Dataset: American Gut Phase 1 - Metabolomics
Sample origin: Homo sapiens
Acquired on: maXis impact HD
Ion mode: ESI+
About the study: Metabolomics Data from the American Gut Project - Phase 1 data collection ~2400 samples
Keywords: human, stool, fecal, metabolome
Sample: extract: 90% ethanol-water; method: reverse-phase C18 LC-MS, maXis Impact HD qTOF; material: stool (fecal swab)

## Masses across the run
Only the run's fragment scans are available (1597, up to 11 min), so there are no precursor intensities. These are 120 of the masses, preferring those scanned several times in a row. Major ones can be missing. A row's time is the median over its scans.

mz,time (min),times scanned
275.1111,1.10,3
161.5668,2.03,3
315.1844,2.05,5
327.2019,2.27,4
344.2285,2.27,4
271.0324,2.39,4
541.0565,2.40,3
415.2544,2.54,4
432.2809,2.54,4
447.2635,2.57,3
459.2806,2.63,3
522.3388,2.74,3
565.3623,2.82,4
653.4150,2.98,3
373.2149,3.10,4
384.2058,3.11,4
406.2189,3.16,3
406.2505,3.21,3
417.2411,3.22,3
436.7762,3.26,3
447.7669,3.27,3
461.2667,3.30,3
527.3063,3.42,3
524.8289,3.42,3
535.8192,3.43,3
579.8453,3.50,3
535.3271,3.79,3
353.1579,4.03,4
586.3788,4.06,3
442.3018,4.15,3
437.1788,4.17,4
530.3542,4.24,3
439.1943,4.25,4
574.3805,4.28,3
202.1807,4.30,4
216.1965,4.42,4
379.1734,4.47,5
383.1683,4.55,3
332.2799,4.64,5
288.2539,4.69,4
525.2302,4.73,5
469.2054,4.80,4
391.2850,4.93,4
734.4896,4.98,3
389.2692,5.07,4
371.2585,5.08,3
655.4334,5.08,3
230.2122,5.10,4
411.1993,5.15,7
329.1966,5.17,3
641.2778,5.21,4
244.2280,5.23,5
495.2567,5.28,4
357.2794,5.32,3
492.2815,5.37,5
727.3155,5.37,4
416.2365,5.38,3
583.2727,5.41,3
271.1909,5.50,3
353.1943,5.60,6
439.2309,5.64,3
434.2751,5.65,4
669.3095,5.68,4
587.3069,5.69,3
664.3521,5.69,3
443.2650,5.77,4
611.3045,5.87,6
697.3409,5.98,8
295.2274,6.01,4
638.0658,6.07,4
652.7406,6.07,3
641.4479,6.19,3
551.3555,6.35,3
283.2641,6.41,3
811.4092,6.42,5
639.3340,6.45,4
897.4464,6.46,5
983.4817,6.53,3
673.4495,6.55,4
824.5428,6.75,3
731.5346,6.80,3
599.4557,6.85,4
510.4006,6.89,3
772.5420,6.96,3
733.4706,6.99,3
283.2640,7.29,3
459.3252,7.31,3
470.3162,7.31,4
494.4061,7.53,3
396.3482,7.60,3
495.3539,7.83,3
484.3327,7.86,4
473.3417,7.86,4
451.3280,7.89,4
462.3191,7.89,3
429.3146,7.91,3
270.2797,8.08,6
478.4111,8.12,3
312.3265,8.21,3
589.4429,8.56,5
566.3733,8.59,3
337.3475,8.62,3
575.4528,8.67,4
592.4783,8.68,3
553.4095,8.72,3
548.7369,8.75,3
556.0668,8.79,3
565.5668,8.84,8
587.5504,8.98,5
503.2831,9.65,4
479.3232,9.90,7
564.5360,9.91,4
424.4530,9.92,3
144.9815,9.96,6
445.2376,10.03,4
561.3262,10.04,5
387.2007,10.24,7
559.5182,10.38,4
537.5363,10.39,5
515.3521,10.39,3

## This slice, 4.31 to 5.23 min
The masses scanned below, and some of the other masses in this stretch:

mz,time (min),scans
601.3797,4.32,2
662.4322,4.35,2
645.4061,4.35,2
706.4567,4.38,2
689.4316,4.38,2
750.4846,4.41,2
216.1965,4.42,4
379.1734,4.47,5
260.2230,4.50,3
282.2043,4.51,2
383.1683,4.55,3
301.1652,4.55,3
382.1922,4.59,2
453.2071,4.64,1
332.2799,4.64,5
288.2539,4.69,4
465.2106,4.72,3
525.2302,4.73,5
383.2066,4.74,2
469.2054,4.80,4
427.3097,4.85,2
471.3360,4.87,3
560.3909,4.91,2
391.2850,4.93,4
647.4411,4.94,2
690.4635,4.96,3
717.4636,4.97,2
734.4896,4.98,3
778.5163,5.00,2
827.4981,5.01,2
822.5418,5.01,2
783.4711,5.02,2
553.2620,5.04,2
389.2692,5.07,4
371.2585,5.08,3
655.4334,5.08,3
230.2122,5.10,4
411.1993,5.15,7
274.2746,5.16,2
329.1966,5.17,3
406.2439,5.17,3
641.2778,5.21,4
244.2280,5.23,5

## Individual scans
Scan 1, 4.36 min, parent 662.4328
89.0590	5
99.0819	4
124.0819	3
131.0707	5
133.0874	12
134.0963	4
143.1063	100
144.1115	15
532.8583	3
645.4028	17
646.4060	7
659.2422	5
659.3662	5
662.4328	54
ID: [M+NH4]+ of C30H60O14; best candidate, uncertain: CCCCCC(=O)OCCOCCOCCOCCOCCOCCOCCOCCOCCOCCOCCOCCO. Estimated probability 0.67.
Assigned peaks: m/z 89.0590 C4H9O2+; m/z 131.0707 C6H11O3+; m/z 143.1063 C8H15O2+; m/z 645.4028 C30H61O14+; m/z 662.4328 precursor
Possible structures for C30H60O14 [M+NH4]+ (probability): CCCCCC(=O)OCCOCCOCCOCCOCCOCCOCCOCCOCCOCCOCCOCCO (67%); not listed (33%)

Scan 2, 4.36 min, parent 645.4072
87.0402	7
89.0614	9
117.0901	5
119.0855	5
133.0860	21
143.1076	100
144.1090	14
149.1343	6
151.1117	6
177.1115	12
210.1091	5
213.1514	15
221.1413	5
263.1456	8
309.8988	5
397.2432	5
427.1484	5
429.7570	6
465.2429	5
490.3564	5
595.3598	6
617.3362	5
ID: Elutes with scan 1, and together they fit one molecule, C30H60O14, as [M+NH4]+ there and [M+H]+ here. The ion is then C30H61O14+.

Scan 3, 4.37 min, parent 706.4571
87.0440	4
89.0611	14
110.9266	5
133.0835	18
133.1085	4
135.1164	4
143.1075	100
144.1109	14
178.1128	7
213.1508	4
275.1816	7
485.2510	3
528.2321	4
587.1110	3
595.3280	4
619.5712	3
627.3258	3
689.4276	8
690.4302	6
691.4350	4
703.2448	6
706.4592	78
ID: Tentative composition C32H68NO15+.

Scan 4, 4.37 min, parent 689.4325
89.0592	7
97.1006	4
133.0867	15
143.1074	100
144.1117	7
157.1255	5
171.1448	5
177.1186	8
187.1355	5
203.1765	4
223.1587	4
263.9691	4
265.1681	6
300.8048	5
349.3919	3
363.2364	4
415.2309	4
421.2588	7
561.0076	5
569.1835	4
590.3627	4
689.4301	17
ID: Tentative composition C32H65O15+. This ion alone may not settle the call. Estimated probability 0.71.
Assigned peaks: m/z 89.0592 C4H9O2+; m/z 97.1006 C7H13+; m/z 143.1074 C8H15O2+; m/z 363.2364 C18H35O7+; m/z 689.4301 precursor

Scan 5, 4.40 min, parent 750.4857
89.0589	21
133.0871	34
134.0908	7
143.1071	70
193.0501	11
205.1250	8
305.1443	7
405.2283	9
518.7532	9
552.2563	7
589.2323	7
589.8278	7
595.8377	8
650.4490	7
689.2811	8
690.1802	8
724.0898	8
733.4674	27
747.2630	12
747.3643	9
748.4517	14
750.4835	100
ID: Tentative composition C34H72NO16+. A better scan would help confirm this.

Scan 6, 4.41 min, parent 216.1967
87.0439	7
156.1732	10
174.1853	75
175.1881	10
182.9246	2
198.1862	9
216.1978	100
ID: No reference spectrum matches. Ranked ion formulas (unconfirmed): C12H26NO2+ 0.60. Assuming C12H26NO2+: peaks explained: 174.1853 C10H24NO+, 87.0439 C4H7O2+. Precursor loses H2O to 198.1862, C2H2O to 174.1853.

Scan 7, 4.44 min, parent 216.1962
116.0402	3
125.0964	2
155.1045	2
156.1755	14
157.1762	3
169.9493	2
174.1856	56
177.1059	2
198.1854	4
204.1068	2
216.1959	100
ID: Ion C12H26NO2+, likely [M+H]+ of C12H25NO2; structure open. A better scan would help confirm this. Estimated probability 0.80.
Assigned peaks: m/z 174.1856 C10H24NO+; m/z 198.1854 C12H24NO+; m/z 216.1959 precursor

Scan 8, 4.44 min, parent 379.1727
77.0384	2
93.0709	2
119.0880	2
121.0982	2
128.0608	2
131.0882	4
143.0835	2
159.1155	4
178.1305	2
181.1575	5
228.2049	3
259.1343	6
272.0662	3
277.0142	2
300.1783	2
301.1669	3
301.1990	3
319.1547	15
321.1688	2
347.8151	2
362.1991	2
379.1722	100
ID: Tentative composition C18H28NaO7+.

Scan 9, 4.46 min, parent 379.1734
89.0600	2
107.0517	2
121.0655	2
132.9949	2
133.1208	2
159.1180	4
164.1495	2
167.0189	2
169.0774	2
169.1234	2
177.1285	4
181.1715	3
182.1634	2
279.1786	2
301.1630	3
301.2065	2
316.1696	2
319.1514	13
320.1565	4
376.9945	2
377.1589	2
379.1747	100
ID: Tentative composition C18H28NaO7+.

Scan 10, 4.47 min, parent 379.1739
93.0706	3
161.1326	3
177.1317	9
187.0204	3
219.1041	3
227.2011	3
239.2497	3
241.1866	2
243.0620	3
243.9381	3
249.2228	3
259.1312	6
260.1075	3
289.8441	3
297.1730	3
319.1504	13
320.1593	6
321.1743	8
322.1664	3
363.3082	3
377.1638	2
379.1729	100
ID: The ion is C18H28NaO7+. A better scan would help confirm this.

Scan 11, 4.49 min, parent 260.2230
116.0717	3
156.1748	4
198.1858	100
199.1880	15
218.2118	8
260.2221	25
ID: Tentatively N-[2-(2-hydroxyethoxy)ethyl]-N-octylacetamide, CCCCCCCCN(CCOCCO)C(C)=O or a related isomer (C14H29NO3, [M+H]+). Estimated probability 0.51.
Assigned peaks: m/z 156.1748 C10H22N+; m/z 198.1858 C12H24NO+; m/z 218.2118 C12H28NO2+; m/z 260.2221 precursor
Possible structures for C14H29NO3 [M+H]+ (probability): N-[2-(2-hydroxyethoxy)ethyl]-N-octylacetamide, CCCCCCCCN(CCOCCO)C(C)=O (41%); not listed (59%)

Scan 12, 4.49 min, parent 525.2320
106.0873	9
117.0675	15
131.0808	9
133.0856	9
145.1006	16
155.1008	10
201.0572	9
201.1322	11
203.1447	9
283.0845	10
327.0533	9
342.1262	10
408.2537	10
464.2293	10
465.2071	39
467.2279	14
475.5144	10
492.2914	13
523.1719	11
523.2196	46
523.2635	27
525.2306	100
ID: Tentative composition C24H38NaO11+. A better scan would help confirm this.

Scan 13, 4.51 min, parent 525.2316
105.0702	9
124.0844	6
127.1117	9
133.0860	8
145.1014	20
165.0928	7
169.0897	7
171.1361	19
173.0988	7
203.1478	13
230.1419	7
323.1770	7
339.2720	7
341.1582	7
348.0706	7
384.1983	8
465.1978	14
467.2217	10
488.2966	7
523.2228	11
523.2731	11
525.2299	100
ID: Tentative composition C24H38NaO11+. A better scan would help confirm this.

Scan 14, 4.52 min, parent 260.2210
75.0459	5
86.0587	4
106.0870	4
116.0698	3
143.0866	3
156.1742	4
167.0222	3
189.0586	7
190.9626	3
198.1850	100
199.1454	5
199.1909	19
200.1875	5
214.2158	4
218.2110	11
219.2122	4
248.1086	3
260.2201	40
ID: Ion C14H30NO3+, likely [M+H]+ of C14H29NO3; structure open. A better scan would help confirm this. Estimated probability 0.75.
Assigned peaks: m/z 106.0870 C4H12NO2+; m/z 198.1850 C12H24NO+; m/z 218.2110 C12H28NO2+; m/z 260.2201 precursor
Possible structures for C14H29NO3 [M+H]+ (probability): N-[2-(2-hydroxyethoxy)ethyl]decanamide, CCCCCCCCCC(=O)NCCOCCO (14%); N-[2-(2-hydroxyethoxy)ethyl]-N-octylacetamide, CCCCCCCCN(CCOCCO)C(C)=O (5%); N-[3-(2-hydroxyethoxy)propyl]nonanamide, CCCCCCCCC(=O)NCCCOCCO (4%); not listed (77%)

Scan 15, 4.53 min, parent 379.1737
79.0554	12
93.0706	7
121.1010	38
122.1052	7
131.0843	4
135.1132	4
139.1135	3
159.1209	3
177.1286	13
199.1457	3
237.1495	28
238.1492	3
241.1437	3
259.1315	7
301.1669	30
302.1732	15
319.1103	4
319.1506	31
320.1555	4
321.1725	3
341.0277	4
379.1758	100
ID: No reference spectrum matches. Formula: undetermined. Precursor loses C2H4O2 to 319.1506. Low-mass fragments fit 121.1010 C9H13+, 93.0706 C7H9+.

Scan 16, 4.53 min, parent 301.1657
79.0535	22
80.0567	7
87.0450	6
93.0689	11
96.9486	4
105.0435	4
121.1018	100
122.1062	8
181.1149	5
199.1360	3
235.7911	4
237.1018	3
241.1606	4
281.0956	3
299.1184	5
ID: The ion is C15H25O6+. A better scan would help confirm this. Estimated probability 0.91.
Assigned peaks: m/z 79.0535 C6H7+; m/z 93.0689 C7H9+; m/z 121.1018 C9H13+

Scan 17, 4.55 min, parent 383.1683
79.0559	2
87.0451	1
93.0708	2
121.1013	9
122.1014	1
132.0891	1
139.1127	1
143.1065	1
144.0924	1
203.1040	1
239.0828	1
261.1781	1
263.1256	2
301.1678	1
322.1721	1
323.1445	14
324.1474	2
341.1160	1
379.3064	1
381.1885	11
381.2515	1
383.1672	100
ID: Tentative composition C17H28NaO8+. A better scan would help confirm this. Estimated probability 0.80.
Assigned peaks: m/z 121.1013 C9H13+; m/z 143.1065 C8H15O2+; m/z 203.1040 C11H16NaO2+; m/z 323.1445 C15H24NaO6+; m/z 383.1672 precursor

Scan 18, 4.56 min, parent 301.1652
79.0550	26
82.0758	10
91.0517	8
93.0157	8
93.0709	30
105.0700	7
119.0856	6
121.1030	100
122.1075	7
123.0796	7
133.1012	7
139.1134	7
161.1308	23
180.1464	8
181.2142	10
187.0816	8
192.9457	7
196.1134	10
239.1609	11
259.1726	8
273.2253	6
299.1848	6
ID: The ion is C15H25O6+. A better scan would help confirm this. Much of the strong signal is not assigned to this ion.

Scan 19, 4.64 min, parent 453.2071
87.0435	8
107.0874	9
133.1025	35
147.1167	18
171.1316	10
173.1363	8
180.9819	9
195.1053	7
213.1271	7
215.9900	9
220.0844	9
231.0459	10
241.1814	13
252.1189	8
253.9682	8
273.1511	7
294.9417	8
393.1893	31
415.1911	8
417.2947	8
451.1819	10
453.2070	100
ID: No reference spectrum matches. Formula: undetermined. Low-mass fragments fit 147.1167 C11H15+, 87.0435 C4H7O2+.

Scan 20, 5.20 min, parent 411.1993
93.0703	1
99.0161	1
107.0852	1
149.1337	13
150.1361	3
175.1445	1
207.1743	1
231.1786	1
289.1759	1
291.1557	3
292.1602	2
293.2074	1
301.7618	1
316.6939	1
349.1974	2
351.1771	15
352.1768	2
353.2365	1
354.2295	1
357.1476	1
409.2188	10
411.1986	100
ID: Tentative composition C19H32NaO8+. A better scan would help confirm this.

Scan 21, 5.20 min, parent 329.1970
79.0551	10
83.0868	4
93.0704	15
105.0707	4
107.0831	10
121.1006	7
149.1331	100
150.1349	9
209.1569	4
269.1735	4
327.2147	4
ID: Ion C17H29O6+, likely [M+H]+ of C17H28O6; structure open. A better scan would help confirm this. Estimated probability 0.88.
Assigned peaks: m/z 79.0551 C6H7+; m/z 93.0704 C7H9+; m/z 121.1006 C9H13+; m/z 149.1331 C11H17+

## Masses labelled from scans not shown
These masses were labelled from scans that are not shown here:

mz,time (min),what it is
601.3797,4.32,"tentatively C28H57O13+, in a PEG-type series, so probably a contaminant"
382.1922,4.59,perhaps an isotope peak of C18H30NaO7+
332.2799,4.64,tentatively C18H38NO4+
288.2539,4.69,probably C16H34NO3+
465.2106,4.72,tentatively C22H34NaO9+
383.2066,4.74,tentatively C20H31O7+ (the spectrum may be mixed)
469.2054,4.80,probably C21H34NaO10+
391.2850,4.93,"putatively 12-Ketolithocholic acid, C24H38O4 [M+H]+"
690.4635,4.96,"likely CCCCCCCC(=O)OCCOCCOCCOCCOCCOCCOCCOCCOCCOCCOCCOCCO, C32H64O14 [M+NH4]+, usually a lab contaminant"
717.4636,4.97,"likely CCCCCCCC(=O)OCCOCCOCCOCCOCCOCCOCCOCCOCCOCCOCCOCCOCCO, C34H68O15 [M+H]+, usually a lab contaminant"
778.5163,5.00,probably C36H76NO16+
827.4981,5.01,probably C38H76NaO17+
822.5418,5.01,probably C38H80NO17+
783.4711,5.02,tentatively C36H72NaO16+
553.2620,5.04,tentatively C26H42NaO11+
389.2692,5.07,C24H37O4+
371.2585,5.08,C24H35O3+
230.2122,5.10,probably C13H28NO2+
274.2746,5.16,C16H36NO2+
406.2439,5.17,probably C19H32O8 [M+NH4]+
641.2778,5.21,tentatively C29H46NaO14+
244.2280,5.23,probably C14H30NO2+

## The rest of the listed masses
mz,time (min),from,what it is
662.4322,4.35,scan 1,"tentatively CCCCCC(=O)OCCOCCOCCOCCOCCOCCOCCOCCOCCOCCOCCOCCO, C30H60O14 [M+NH4]+, usually a lab contaminant"
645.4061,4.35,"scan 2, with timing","probably [M+H]+ of the molecule that gives 662.4322 (C30H60O14), usually a lab contaminant"
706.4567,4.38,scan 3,"tentatively C32H68NO15+, in a PEG-type series, so probably a contaminant"
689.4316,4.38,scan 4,"tentatively C32H65O15+, in a PEG-type series, so probably a contaminant"
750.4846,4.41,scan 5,"tentatively C34H72NO16+, in a PEG-type series, so probably a contaminant"
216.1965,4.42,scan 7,probably C12H25NO2 [M+H]+
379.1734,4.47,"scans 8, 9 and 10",tentatively C18H28NaO7+
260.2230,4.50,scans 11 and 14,"tentatively N-[2-(2-hydroxyethoxy)ethyl]-N-octylacetamide or an isomer, C14H29NO3 [M+H]+, usually a lab contaminant"
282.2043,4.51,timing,"probably [M+Na]+ of the molecule that gives 260.2230 (C14H29NO3), usually a lab contaminant"
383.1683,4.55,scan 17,tentatively C17H28NaO8+
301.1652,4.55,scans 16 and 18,probably C15H25O6+
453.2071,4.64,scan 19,no label
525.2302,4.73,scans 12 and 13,tentatively C24H38NaO11+
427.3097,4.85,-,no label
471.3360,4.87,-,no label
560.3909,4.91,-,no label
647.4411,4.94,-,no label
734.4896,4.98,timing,"probably [M+NH4]+ of the molecule that gives 717.4636 (C34H68O15), usually a lab contaminant"
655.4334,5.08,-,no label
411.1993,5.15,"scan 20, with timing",probably [M+Na]+ of the molecule that gives 406.2439 (C19H32O8)
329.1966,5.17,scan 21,probably C17H28O6 [M+H]+

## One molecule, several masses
- At 4.35 min, 2 masses probably come from one molecule, tentatively CCCCCC(=O)OCCOCCOCCOCCOCCOCCOCCOCCOCCOCCOCCOCCO (C30H60O14), usually a lab contaminant: 662.4322 [M+NH4]+ and 645.4061 [M+H]+.
- At 4.50 min, 2 masses probably come from one molecule, tentatively N-[2-(2-hydroxyethoxy)ethyl]-N-octylacetamide or an isomer (C14H29NO3), usually a lab contaminant: 260.2230 [M+H]+ and 282.2043 [M+Na]+.
- At 4.97 min, 2 masses probably come from one molecule, likely CCCCCCCC(=O)OCCOCCOCCOCCOCCOCCOCCOCCOCCOCCOCCOCCOCCO (C34H68O15), usually a lab contaminant: 717.4636 [M+H]+ and 734.4896 [M+NH4]+.
- At 5.17 min, 2 masses probably come from one molecule, C19H32O8: 406.2439 [M+NH4]+ and 411.1993 [M+Na]+.